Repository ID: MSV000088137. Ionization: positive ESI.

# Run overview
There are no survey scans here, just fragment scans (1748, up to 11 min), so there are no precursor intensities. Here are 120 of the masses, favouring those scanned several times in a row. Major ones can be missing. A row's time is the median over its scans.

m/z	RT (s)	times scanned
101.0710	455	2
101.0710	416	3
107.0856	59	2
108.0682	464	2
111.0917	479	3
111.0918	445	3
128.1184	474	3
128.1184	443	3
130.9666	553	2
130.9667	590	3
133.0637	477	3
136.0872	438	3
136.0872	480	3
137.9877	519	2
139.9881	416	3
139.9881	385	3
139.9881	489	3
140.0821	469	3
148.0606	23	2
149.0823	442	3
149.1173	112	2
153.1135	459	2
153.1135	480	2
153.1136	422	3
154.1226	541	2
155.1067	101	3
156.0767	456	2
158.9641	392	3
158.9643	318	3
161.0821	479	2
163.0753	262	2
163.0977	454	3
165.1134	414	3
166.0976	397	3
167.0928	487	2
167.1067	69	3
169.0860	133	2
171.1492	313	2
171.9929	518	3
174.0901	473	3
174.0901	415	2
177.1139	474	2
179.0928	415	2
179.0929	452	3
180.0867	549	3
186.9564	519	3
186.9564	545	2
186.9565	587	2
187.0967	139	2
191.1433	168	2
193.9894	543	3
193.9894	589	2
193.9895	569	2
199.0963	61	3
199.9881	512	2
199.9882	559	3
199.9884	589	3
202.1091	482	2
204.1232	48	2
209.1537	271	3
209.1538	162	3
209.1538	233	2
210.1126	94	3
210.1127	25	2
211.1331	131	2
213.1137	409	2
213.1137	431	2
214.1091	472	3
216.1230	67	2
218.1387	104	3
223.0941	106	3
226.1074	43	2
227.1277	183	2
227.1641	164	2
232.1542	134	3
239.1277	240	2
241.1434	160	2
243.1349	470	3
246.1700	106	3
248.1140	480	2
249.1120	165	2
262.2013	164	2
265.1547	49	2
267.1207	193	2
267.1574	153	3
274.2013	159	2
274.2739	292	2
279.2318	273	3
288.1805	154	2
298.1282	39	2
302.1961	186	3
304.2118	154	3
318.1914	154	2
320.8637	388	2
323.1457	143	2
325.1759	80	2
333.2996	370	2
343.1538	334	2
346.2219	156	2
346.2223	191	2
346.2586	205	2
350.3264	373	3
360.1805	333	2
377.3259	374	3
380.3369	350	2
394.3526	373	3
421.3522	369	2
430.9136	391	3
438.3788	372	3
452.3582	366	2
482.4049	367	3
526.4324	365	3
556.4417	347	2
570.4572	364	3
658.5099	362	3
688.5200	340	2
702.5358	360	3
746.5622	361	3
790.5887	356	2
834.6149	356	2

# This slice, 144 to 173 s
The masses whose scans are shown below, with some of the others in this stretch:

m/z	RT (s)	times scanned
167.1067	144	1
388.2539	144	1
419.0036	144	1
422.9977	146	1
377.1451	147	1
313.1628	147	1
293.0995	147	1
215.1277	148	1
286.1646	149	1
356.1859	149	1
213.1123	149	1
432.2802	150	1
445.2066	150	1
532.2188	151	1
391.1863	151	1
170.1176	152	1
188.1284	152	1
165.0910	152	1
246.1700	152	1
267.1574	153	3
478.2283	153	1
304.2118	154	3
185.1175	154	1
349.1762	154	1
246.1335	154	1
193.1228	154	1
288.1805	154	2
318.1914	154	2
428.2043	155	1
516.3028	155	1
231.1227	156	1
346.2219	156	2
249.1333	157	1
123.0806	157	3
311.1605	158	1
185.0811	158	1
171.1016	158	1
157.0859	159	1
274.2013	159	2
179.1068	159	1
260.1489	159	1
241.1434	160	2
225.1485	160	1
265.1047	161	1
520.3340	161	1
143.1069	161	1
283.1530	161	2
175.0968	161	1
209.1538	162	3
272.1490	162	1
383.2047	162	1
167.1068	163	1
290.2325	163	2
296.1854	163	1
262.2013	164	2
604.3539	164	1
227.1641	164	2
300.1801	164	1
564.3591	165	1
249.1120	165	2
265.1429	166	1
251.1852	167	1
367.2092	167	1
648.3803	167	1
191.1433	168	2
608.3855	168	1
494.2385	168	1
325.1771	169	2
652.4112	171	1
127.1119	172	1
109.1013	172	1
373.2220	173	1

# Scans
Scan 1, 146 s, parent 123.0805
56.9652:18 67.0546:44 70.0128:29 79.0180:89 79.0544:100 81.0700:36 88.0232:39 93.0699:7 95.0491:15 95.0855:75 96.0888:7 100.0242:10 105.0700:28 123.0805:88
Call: The ion is C8H11O+. (p = 1.00).
Peaks:
  123.0805: C8H11O+ precursor
  105.0700: C8H9+ loss of H2O
  95.0855: C7H11+ loss of CO
  95.0491: C6H7O+ loss of C2H4
  93.0699: C7H9+ loss of CH2O
  81.0700: C6H9+ loss of C2H2O
  79.0544: C6H7+ loss of C2H4O
  79.0180: C5H3O+ loss of C3H8
  67.0546: C5H7+ loss of C3H4O

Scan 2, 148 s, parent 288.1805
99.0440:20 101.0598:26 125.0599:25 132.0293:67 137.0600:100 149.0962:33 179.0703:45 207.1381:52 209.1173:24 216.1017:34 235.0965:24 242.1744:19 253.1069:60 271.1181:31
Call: The ion is C14H26NO5+. (p = 0.98).
Peaks:
  242.1744: C13H24NO3+ loss of CH2O2
  209.1173: C12H17O3+
  207.1381: C13H19O2+
  149.0962: C10H13O+
  137.0600: C8H9O2+
  125.0599: C7H9O2+
  101.0598: C5H9O2+
  99.0440: C5H7O2+

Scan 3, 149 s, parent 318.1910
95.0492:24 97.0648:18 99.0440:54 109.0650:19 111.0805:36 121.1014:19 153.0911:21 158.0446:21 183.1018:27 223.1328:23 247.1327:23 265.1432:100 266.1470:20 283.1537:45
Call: The ion is C15H28NO6+. (p = 0.97).
Peaks:
  283.1537: C15H23O5+ loss of H2O + NH3
  265.1432: C15H21O4+ loss of 2 H2O + NH3
  247.1327: C15H19O3+
  223.1328: C13H19O3+
  183.1018: C10H15O3+
  158.0446: C6H8NO4+
  153.0911: C9H13O2+
  121.1014: C9H13+
  111.0805: C7H11O+
  109.0650: C7H9O+
  99.0440: C5H7O2+
  97.0648: C6H9O+
  95.0492: C6H7O+

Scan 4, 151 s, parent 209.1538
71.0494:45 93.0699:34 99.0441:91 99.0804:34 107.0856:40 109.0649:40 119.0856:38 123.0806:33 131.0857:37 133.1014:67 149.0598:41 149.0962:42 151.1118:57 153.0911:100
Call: The ion is C13H21O2+. (p = 1.00).
Peaks:
  153.0911: C9H13O2+ loss of C4H8
  151.1118: C10H15O+ loss of C3H6O
  149.0962: C10H13O+ loss of C3H8O
  133.1014: C10H13+ loss of C3H8O2
  131.0857: C10H11+
  123.0806: C8H11O+ loss of C5H10O
  119.0856: C9H11+ loss of C4H10O2
  109.0649: C7H9O+
  107.0856: C8H11+
  99.0804: C6H11O+
  99.0441: C5H7O2+
  93.0699: C7H9+
  71.0494: C4H7O+

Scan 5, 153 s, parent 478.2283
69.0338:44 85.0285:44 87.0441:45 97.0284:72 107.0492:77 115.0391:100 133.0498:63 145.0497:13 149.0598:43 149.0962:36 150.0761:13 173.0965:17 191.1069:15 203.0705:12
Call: The ion is C21H36NO11+. (p = 1.00). Likely class: Fatty Acyls.
Peaks:
  203.0705: C12H11O3+
  191.1069: C12H15O2+
  173.0965: C12H13O+
  150.0761: C5H12NO4+
  149.0962: C10H13O+
  149.0598: C9H9O2+
  145.0497: C6H9O4+
  133.0498: C5H9O4+
  115.0391: C5H7O3+
  107.0492: C7H7O+
  97.0284: C5H5O2+
  87.0441: C4H7O2+
  85.0285: C4H5O2+
  69.0338: C4H5O+

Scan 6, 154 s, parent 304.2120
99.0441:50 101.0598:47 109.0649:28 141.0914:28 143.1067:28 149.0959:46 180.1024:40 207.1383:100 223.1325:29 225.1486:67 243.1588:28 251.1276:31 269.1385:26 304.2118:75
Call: Tentative composition C15H30NO5+. (p = 0.59).
Peaks:
  304.2118: C15H30NO5+ precursor
  243.1588: C13H23O4+ loss of C2H7NO
  225.1486: C13H21O3+
  223.1325: C13H19O3+
  207.1383: C13H19O2+
  149.0959: C10H13O+
  143.1067: C8H15O2+
  141.0914: C8H13O2+
  109.0649: C7H9O+
  101.0598: C5H9O2+
  99.0441: C5H7O2+

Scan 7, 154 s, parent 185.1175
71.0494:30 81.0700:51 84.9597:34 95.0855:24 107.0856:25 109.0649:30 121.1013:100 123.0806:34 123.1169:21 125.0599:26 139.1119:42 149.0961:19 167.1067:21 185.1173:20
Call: The ion is C10H17O3+. (p = 1.00).
Peaks:
  185.1173: C10H17O3+ precursor
  167.1067: C10H15O2+ loss of H2O
  149.0961: C10H13O+ loss of 2 H2O
  139.1119: C9H15O+ loss of CH2O2
  125.0599: C7H9O2+ loss of C3H8O
  123.1169: C9H15+ loss of CH2O3
  123.0806: C8H11O+ loss of C2H6O2
  121.1013: C9H13+ loss of CH2O2 + H2O
  109.0649: C7H9O+ loss of C3H8O2
  107.0856: C8H11+ loss of C2H6O3
  95.0855: C7H11+ loss of C3H6O3
  81.0700: C6H9+
  71.0494: C4H7O+

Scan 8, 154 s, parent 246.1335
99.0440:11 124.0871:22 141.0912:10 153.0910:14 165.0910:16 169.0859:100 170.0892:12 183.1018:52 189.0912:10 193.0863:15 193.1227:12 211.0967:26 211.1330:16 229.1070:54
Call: The ion is C11H20NO5+. (p = 1.00).
Peaks:
  229.1070: C11H17O5+ loss of NH3
  211.0967: C11H15O4+ loss of H2O + NH3
  193.0863: C11H13O3+ loss of 2 H2O + NH3
  183.1018: C10H15O3+ loss of CH5NO2
  169.0859: C9H13O3+ loss of C2H7NO2
  165.0910: C10H13O2+
  153.0910: C9H13O2+ loss of C2H7NO3
  141.0912: C8H13O2+
  99.0440: C5H7O2+

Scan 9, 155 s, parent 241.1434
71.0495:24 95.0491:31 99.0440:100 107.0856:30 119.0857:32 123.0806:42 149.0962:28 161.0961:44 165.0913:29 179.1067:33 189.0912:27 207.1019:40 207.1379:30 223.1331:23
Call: Precursor ion composition C13H21O4+; no structure assigned.
Peaks:
  223.1331: C13H19O3+ loss of H2O
  207.1019: C12H15O3+
  189.0912: C12H13O2+
  179.1067: C11H15O2+ loss of C2H6O2
  165.0913: C10H13O2+ loss of C3H8O2
  161.0961: C11H13O+
  149.0962: C10H13O+ loss of C3H8O3
  123.0806: C8H11O+
  119.0857: C9H11+
  107.0856: C8H11+
  99.0440: C5H7O2+
  95.0491: C6H7O+
  71.0495: C4H7O+

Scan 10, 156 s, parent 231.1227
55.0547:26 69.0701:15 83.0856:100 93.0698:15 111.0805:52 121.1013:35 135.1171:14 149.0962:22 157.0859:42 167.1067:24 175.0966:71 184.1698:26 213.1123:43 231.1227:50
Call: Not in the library, but it fragments like Suberyl glycine (O=C(O)CCCCCCC(=O)NCC(=O)O) offset by -0.9952 = +CH -N. Likely C11H18O5, observed as [M+H]+. The link is tentative.
Peaks:
  231.1227: C11H19O5+ precursor
  213.1123: C11H17O4+ loss of H2O
  175.0966: C8H15O4+ loss of C3H4O
  167.1067: C10H15O2+ loss of CH2O2 + H2O
  157.0859: C8H13O3+ loss of C3H6O2
  149.0962: C10H13O+
  111.0805: C7H11O+
  93.0698: C7H9+
  83.0856: C6H11+
  69.0701: C5H9+
  55.0547: C4H7+

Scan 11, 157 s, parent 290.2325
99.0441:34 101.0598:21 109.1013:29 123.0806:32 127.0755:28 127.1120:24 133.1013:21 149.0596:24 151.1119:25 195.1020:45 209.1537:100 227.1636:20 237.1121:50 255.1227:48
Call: Tentative composition C15H32NO4+. (p = 0.61).
Peaks:
  227.1636: C13H23O3+
  209.1537: C13H21O2+
  151.1119: C10H15O+
  133.1013: C10H13+
  127.1120: C8H15O+
  127.0755: C7H11O2+
  123.0806: C8H11O+
  109.1013: C8H13+
  101.0598: C5H9O2+
  99.0441: C5H7O2+

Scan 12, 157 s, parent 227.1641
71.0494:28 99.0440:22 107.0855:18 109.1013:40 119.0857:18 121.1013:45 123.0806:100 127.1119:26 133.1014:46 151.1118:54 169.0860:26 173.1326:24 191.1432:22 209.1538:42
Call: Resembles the [M+H]+ spectrum of 7-methylidene-10-oxo-4-propan-2-ylundec-5-enoic acid (C=C(C=CC(CCC(=O)O)C(C)C)CCC(C)=O, m/z 253.1798); the precursor differs by -C2H2. Formula C13H22O3, [M+H]+. The link is tentative.
Peaks:
  209.1538: C13H21O2+ loss of H2O
  191.1432: C13H19O+ loss of 2 H2O
  173.1326: C13H17+ loss of 3 H2O
  151.1118: C10H15O+ loss of C3H8O2
  133.1014: C10H13+
  127.1119: C8H15O+
  123.0806: C8H11O+
  121.1013: C9H13+
  119.0857: C9H11+
  109.1013: C8H13+
  107.0855: C8H11+
  99.0440: C5H7O2+
  71.0494: C4H7O+

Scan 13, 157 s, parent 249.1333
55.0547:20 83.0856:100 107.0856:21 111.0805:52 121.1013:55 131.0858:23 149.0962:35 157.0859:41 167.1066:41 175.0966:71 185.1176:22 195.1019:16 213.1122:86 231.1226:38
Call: A weak lead: MG 8:1;O2, C11H20O6, [M+H]+. (p = 0.55).
Peaks:
  231.1226: C11H19O5+ loss of H2O
  213.1122: C11H17O4+ loss of 2 H2O
  195.1019: C11H15O3+ loss of 3 H2O
  185.1176: C10H17O3+ loss of CH2O2 + H2O
  175.0966: C8H15O4+ loss of C3H6O2
  167.1066: C10H15O2+
  157.0859: C8H13O3+ loss of C3H8O3
  149.0962: C10H13O+
  131.0858: C10H11+
  121.1013: C9H13+
  111.0805: C7H11O+
  107.0856: C8H11+
  83.0856: C6H11+
  55.0547: C4H7+

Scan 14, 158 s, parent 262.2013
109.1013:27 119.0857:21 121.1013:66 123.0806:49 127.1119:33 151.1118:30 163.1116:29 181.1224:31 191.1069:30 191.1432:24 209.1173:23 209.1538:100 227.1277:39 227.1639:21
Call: C13H28NO4+; most likely C13H24O4 as [M+NH4]+. No structure assigned. (p = 0.88).
Peaks:
  227.1639: C13H23O3+ loss of H2O + NH3
  209.1538: C13H21O2+ loss of 2 H2O + NH3
  191.1432: C13H19O+
  181.1224: C11H17O2+
  163.1116: C11H15O+
  151.1118: C10H15O+
  127.1119: C8H15O+
  123.0806: C8H11O+
  121.1013: C9H13+
  119.0857: C9H11+
  109.1013: C8H13+

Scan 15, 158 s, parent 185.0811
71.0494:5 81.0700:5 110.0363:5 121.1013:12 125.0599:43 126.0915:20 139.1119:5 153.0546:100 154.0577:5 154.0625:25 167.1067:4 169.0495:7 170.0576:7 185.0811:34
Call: C9H13O4+; most likely C9H12O4 as [M+H]+. No structure assigned. (p = 0.99).
Structure candidates for C9H12O4 [M+H]+, most likely first:
  0.20 2,4,5-trimethoxyphenol, COc1cc(OC)c(OC)cc1O
  0.08 3,4,5-Trimethoxyphenol, COc1cc(O)cc(OC)c1OC
  0.72 none of these
Peaks:
  185.0811: C9H13O4+ precursor
  169.0495: C8H9O4+ loss of CH4
  154.0625: C8H10O3+•
  153.0546: C8H9O3+ loss of CH4O
  125.0599: C7H9O2+ loss of C2H4O2
  81.0700: C6H9+
  71.0494: C4H7O+

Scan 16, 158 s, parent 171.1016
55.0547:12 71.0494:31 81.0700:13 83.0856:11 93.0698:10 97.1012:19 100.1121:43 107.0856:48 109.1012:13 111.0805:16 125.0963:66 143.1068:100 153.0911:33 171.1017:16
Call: C9H15O3+; most likely C9H14O3 as [M+H]+. No structure assigned. (p = 0.92).
Peaks:
  171.1017: C9H15O3+ precursor
  153.0911: C9H13O2+ loss of H2O
  143.1068: C8H15O2+ loss of CO
  125.0963: C8H13O+ loss of CH2O2
  111.0805: C7H11O+ loss of C2H4O2
  109.1012: C8H13+ loss of CH2O3
  107.0856: C8H11+ loss of CH2O2 + H2O
  97.1012: C7H13+ loss of C2H2O3
  93.0698: C7H9+ loss of C2H6O3
  83.0856: C6H11+ loss of C3H4O3
  81.0700: C6H9+ loss of C3H6O3
  71.0494: C4H7O+
  55.0547: C4H7+

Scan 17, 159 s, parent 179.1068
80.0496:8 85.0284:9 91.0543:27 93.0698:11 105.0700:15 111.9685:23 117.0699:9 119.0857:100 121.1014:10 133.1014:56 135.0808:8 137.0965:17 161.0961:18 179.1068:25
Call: The ion is C11H15O2+. (p = 1.00).
Peaks:
  179.1068: C11H15O2+ precursor
  161.0961: C11H13O+ loss of H2O
  137.0965: C9H13O+ loss of C2H2O
  135.0808: C9H11O+ loss of C2H4O
  133.1014: C10H13+ loss of CH2O2
  121.1014: C9H13+ loss of C2H2O2
  119.0857: C9H11+ loss of C2H4O2
  117.0699: C9H9+ loss of C2H6O2
  105.0700: C8H9+ loss of C3H6O2
  93.0698: C7H9+ loss of C4H6O2
  91.0543: C7H7+ loss of C4H8O2
  85.0284: C4H5O2+ loss of C7H10

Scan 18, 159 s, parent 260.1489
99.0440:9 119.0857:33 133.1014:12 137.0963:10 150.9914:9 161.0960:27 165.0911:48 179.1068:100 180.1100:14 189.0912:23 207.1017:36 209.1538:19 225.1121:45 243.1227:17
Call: The ion is C12H22NO5+. (p = 1.00).
Peaks:
  243.1227: C12H19O5+ loss of NH3
  225.1121: C12H17O4+ loss of H2O + NH3
  207.1017: C12H15O3+ loss of 2 H2O + NH3
  189.0912: C12H13O2+
  179.1068: C11H15O2+
  165.0911: C10H13O2+
  161.0960: C11H13O+
  137.0963: C9H13O+
  133.1014: C10H13+
  119.0857: C9H11+
  99.0440: C5H7O2+

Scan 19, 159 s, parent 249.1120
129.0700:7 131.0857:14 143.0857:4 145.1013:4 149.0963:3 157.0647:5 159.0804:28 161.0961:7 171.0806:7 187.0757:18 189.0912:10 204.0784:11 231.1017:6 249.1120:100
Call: The ion is C14H17O4+. (p = 1.00).
Peaks:
  249.1120: C14H17O4+ precursor
  231.1017: C14H15O3+ loss of H2O
  204.0784: C12H12O3+•
  189.0912: C12H13O2+ loss of C2H4O2
  187.0757: C12H11O2+ loss of C2H6O2
  171.0806: C12H11O+ loss of C2H6O3
  161.0961: C11H13O+ loss of C3H4O3
  159.0804: C11H11O+ loss of C3H6O3
  157.0647: C11H9O+ loss of C3H8O3
  149.0963: C10H13O+
  145.1013: C11H13+
  143.0857: C11H11+
  131.0857: C10H11+
  129.0700: C10H9+

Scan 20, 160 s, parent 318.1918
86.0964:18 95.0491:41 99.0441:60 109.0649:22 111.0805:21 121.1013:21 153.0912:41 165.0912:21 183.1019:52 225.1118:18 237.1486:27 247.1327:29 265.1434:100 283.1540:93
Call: C15H28NO6+; most likely C15H24O6 as [M+NH4]+. No structure assigned. (p = 0.95).
Peaks:
  283.1540: C15H23O5+ loss of H2O + NH3
  265.1434: C15H21O4+ loss of 2 H2O + NH3
  247.1327: C15H19O3+
  237.1486: C14H21O3+
  225.1118: C12H17O4+
  183.1019: C10H15O3+
  165.0912: C10H13O2+
  153.0912: C9H13O2+
  121.1013: C9H13+
  111.0805: C7H11O+
  109.0649: C7H9O+
  99.0441: C5H7O2+
  95.0491: C6H7O+

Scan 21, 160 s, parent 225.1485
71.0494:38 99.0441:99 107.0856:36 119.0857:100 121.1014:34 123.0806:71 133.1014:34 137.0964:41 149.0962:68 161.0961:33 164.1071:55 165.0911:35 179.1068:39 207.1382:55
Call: The ion is C13H21O3+. (p = 1.00).
Peaks:
  207.1382: C13H19O2+ loss of H2O
  179.1068: C11H15O2+ loss of C2H6O
  165.0911: C10H13O2+ loss of C3H8O
  161.0961: C11H13O+
  149.0962: C10H13O+ loss of C3H8O2
  137.0964: C9H13O+ loss of C4H8O2
  133.1014: C10H13+ loss of C3H8O3
  123.0806: C8H11O+
  121.1014: C9H13+
  119.0857: C9H11+
  107.0856: C8H11+
  99.0441: C5H7O2+
  71.0494: C4H7O+

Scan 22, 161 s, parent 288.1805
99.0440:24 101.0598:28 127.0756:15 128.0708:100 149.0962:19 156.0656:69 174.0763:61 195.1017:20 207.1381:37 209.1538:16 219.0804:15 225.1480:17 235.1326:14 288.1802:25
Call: The ion is C14H26NO5+. (p = 0.93).
Peaks:
  288.1802: C14H26NO5+ precursor
  235.1326: C14H19O3+ loss of 2 H2O + NH3
  225.1480: C13H21O3+ loss of CH5NO2
  209.1538: C13H21O2+ loss of CH5NO3
  207.1381: C13H19O2+
  195.1017: C11H15O3+
  174.0763: C7H12NO4+
  156.0656: C7H10NO3+
  149.0962: C10H13O+
  127.0756: C7H11O2+
  101.0598: C5H9O2+
  99.0440: C5H7O2+

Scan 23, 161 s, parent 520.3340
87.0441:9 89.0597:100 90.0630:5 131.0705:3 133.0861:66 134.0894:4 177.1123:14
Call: [M+NH4]+ of undecaethylene glycol (C22H46O12); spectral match. OCCOCCOCCOCCOCCOCCOCCOCCOCCOCCOCCO. Belongs to Organic oxygen compounds / Organooxygen compounds.
Peaks:
  177.1123: C8H17O4+ (*CCOCCOCCOCCO)
  133.0861: C6H13O3+ (*CCOCCOCCO)
  131.0705: C6H11O3+
  89.0597: C4H9O2+ (*CCOCCO)
  87.0441: C4H7O2+

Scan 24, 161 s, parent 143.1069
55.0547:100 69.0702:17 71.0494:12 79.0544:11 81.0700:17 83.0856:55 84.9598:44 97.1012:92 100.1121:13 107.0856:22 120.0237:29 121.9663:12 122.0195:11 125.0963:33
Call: C8H15O2+; most likely C8H14O2 as [M+H]+. No structure assigned. (p = 0.91).
Peaks:
  125.0963: C8H13O+ loss of H2O
  107.0856: C8H11+ loss of 2 H2O
  97.1012: C7H13+ loss of CH2O2
  83.0856: C6H11+ loss of C2H4O2
  81.0700: C6H9+ loss of C2H6O2
  79.0544: C6H7+
  71.0494: C4H7O+ loss of C4H8O
  69.0702: C5H9+ loss of C3H6O2
  55.0547: C4H7+ loss of C4H8O2

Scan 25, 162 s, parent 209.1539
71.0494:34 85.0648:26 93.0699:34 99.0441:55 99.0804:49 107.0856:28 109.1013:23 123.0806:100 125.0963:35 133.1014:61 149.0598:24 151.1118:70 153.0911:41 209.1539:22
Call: Elutes with scan 12, and together they fit one molecule, C13H22O3, as [M+H]+ there and [M+H-H2O]+ here. So this ion is probably C13H21O2+.
Peaks:
  209.1539: C13H21O2+ precursor
  153.0911: C9H13O2+ loss of C4H8
  151.1118: C10H15O+ loss of C3H6O
  133.1014: C10H13+ loss of C3H8O2
  125.0963: C8H13O+ loss of C5H8O
  123.0806: C8H11O+ loss of C5H10O
  109.1013: C8H13+
  107.0856: C8H11+
  99.0804: C6H11O+
  99.0441: C5H7O2+
  93.0699: C7H9+
  85.0648: C5H9O+
  71.0494: C4H7O+

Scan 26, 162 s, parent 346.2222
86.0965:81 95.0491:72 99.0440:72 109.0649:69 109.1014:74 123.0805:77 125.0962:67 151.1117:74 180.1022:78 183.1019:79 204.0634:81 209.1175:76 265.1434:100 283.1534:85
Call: Tentative composition C17H32NO6+. (p = 0.63).
Peaks:
  283.1534: C15H23O5+
  265.1434: C15H21O4+
  183.1019: C10H15O3+
  180.1022: C10H14NO2+
  151.1117: C10H15O+
  125.0962: C8H13O+
  123.0805: C8H11O+
  109.1014: C8H13+
  109.0649: C7H9O+
  99.0440: C5H7O2+
  95.0491: C6H7O+

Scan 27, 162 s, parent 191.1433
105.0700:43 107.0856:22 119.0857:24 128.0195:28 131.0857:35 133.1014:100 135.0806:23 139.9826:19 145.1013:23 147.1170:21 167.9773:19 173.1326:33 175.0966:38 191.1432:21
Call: Comes out with scan 12, and together they fit one molecule, C13H22O3, as [M+H]+ there and [M+H-2H2O]+ here. So this ion is probably C13H19O+.
Peaks:
  191.1432: C13H19O+ precursor
  173.1326: C13H17+ loss of H2O
  147.1170: C11H15+ loss of C2H4O
  145.1013: C11H13+ loss of C2H6O
  135.0806: C9H11O+ loss of C4H8
  133.1014: C10H13+ loss of C3H6O
  131.0857: C10H11+ loss of C3H8O
  119.0857: C9H11+ loss of C4H8O
  107.0856: C8H11+ loss of C5H8O
  105.0700: C8H9+ loss of C5H10O

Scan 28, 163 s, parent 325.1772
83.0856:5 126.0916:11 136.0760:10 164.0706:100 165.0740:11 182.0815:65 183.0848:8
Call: By mass alone: 136.0760 C8H10NO+, 126.0916 C7H12NO+.

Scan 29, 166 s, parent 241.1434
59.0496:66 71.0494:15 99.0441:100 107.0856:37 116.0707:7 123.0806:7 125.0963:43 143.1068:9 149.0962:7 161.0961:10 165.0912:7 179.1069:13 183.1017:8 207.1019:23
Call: The ion is C13H21O4+. (p = 0.99).
Peaks:
  207.1019: C12H15O3+
  183.1017: C10H15O3+ loss of C3H6O
  179.1069: C11H15O2+ loss of C2H6O2
  165.0912: C10H13O2+ loss of C3H8O2
  161.0961: C11H13O+
  149.0962: C10H13O+ loss of C3H8O3
  143.1068: C8H15O2+ loss of C5H6O2
  125.0963: C8H13O+
  123.0806: C8H11O+
  107.0856: C8H11+
  99.0441: C5H7O2+
  71.0494: C4H7O+
  59.0496: C3H7O+

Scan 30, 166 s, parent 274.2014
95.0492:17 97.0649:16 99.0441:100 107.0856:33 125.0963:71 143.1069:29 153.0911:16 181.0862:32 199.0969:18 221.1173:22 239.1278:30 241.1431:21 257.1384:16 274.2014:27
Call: C14H28NO4+; most likely C14H24O4 as [M+NH4]+. No structure assigned. (p = 0.80).
Peaks:
  274.2014: C14H28NO4+ precursor
  143.1069: C8H15O2+
  125.0963: C8H13O+
  107.0856: C8H11+
  99.0441: C5H7O2+
  97.0649: C6H9O+
  95.0492: C6H7O+

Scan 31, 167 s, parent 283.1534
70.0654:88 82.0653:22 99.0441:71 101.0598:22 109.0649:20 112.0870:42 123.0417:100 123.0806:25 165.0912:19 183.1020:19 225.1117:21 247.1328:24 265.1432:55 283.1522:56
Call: Neutral losses: H2O to 265.1432, 2 H2O to 247.1328. By mass alone: 165.0912 C10H13O2+, 123.0806 C8H11O+, 112.0870 C5H10N3+, 109.0649 C7H9O+, 101.0598 C5H9O2+, 99.0441 C5H7O2+, 82.0653 C5H8N+, 70.0654 C4H8N+. Possible markers: 70.0654 (proline immonium).

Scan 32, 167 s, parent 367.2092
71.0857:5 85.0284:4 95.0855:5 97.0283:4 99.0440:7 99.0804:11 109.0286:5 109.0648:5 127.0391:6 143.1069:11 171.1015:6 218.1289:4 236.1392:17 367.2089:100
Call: By mass alone: 171.1015 C9H15O3+, 143.1069 C8H15O2+, 127.0391 C6H7O3+, 109.0648 C7H9O+, 109.0286 C6H5O2+, 99.0804 C6H11O+, 99.0440 C5H7O2+, 97.0283 C5H5O2+, 95.0855 C7H11+, 85.0284 C4H5O2+, 71.0857 C5H11+.

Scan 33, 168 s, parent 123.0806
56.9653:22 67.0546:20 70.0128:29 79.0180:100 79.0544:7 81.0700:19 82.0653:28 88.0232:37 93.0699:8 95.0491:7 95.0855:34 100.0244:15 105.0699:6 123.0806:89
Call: C8H11O+; most likely C8H10O as [M+H]+. No structure assigned. (p = 0.96).
Peaks:
  123.0806: C8H11O+ precursor
  105.0699: C8H9+ loss of H2O
  95.0855: C7H11+ loss of CO
  95.0491: C6H7O+ loss of C2H4
  93.0699: C7H9+ loss of CH2O
  81.0700: C6H9+ loss of C2H2O
  79.0544: C6H7+ loss of C2H4O
  79.0180: C5H3O+ loss of C3H8
  67.0546: C5H7+ loss of C3H4O

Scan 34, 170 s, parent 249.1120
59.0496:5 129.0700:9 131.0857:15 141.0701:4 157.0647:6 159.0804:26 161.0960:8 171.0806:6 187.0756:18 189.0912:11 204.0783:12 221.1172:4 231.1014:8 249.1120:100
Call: The ion is C14H17O4+. (p = 1.00).
Peaks:
  249.1120: C14H17O4+ precursor
  231.1014: C14H15O3+ loss of H2O
  221.1172: C13H17O3+ loss of CO
  204.0783: C12H12O3+•
  189.0912: C12H13O2+ loss of C2H4O2
  187.0756: C12H11O2+ loss of C2H6O2
  171.0806: C12H11O+ loss of C2H6O3
  161.0960: C11H13O+ loss of C3H4O3
  159.0804: C11H11O+ loss of C3H6O3
  157.0647: C11H9O+ loss of C3H8O3
  141.0701: C11H9+
  131.0857: C10H11+
  129.0700: C10H9+
  59.0496: C3H7O+

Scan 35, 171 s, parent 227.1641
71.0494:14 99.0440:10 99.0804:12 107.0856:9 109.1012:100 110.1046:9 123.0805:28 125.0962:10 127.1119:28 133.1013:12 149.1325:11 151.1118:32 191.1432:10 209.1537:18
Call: This mass peaks at the same time as that of scan 14, and the two masses fit one molecule, C13H24O4, as [M+NH4]+ there and [M+H-H2O]+ here. The ion is then C13H23O3+.
Peaks:
  209.1537: C13H21O2+ loss of H2O
  191.1432: C13H19O+ loss of 2 H2O
  151.1118: C10H15O+ loss of C3H8O2
  149.1325: C11H17+ loss of C2H6O3
  133.1013: C10H13+
  127.1119: C8H15O+
  125.0962: C8H13O+
  123.0805: C8H11O+
  109.1012: C8H13+
  107.0856: C8H11+
  99.0804: C6H11O+
  99.0440: C5H7O2+
  71.0494: C4H7O+

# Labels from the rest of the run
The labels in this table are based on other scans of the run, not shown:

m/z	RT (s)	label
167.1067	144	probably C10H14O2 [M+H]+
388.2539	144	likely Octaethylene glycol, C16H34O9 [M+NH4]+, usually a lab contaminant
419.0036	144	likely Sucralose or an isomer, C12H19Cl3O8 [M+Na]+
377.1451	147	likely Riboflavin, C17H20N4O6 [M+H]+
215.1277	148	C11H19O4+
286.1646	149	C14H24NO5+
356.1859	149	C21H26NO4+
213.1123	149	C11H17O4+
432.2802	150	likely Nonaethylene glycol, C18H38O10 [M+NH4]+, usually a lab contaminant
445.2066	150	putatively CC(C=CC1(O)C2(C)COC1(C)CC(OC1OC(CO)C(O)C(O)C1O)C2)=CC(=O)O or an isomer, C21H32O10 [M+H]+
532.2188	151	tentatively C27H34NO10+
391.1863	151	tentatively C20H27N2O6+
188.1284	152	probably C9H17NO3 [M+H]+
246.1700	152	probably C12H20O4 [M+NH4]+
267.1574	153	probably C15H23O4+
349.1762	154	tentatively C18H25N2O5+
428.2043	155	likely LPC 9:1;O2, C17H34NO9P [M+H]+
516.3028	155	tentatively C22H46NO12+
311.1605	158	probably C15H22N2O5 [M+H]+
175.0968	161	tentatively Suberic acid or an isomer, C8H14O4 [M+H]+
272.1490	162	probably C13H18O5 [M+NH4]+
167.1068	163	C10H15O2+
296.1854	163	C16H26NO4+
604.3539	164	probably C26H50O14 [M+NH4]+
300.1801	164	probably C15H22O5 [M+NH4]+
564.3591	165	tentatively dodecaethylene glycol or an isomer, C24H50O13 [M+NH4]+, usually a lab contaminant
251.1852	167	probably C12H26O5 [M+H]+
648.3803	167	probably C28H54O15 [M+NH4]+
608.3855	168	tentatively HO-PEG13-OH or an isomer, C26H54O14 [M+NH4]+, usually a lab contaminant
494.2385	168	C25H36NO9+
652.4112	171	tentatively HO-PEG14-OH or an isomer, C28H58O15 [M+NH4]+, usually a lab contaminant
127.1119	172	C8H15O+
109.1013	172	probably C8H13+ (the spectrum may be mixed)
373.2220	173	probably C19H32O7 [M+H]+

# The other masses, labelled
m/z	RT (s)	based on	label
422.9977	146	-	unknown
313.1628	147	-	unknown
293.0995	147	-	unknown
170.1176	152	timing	probably [M+H-H2O]+ of the molecule that gives 188.1284 (C9H17NO3)
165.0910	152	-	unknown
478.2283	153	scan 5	C21H36NO11+
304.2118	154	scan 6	tentatively C15H30NO5+
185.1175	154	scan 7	C10H17O3+
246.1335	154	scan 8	C11H20NO5+
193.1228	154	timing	probably [M+H-2H2O]+ of the molecule that gives 246.1700 (C12H20O4)
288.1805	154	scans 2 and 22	C14H26NO5+
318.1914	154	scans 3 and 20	probably C15H24O6 [M+NH4]+
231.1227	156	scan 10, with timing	probably [M+H-H2O]+ of the molecule that gives 249.1333 (tentatively MG 8:1;O2)
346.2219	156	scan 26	tentatively C17H32NO6+
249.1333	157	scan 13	tentatively MG 8:1;O2, C11H20O6 [M+H]+
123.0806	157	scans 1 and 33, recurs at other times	probably C8H10O [M+H]+ (perhaps background, or a peak's tail)
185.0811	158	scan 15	probably C9H12O4 [M+H]+
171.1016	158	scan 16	probably C9H14O3 [M+H]+
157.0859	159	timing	probably [M+H-H2O]+ of the molecule that gives 175.0968 (tentatively Suberic acid or an isomer)
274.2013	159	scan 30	probably C14H24O4 [M+NH4]+
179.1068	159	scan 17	C11H15O2+
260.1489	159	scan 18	C12H22NO5+
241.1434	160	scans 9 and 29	C13H21O4+
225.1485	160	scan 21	C13H21O3+
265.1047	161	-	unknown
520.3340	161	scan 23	putatively undecaethylene glycol, C22H46O12 [M+NH4]+, usually a lab contaminant
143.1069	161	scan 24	probably C8H14O2 [M+H]+
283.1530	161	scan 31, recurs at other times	unknown (perhaps background, or a peak's tail)
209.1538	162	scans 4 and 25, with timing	probably [M+H-2H2O]+ of the molecule that gives 262.2013 (C13H24O4)
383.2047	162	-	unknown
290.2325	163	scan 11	tentatively C15H32NO4+
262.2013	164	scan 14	probably C13H24O4 [M+NH4]+
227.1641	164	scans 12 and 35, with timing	probably [M+H-H2O]+ of the molecule that gives 262.2013 (C13H24O4)
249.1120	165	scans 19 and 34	C14H17O4+
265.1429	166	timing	probably [M+H-H2O]+ of the molecule that gives 300.1801 (C15H22O5)
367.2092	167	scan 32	unknown
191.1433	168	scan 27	C13H19O+
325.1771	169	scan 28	unknown

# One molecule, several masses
- At 152 s, 2 masses probably come from one molecule, C9H17NO3: 188.1284 [M+H]+ and 170.1176 [M+H-H2O]+.
- At 152 s, 2 masses probably come from one molecule, C12H20O4: 246.1700 [M+NH4]+ and 193.1228 [M+H-2H2O]+.
- At 157 s, 2 masses probably come from one molecule, tentatively MG 8:1;O2 (C11H20O6): 249.1333 [M+H]+ and 231.1227 [M+H-H2O]+.
- At 161 s, 2 masses probably come from one molecule, tentatively Suberic acid or an isomer (C8H14O4): 175.0968 [M+H]+ and 157.0859 [M+H-H2O]+.
- At 164 s, 3 masses probably come from one molecule, C13H24O4: 262.2013 [M+NH4]+, 227.1641 [M+H-H2O]+ and 209.1538 [M+H-2H2O]+.
- At 164 s, 2 masses probably come from one molecule, C15H22O5: 300.1801 [M+NH4]+ and 265.1429 [M+H-H2O]+.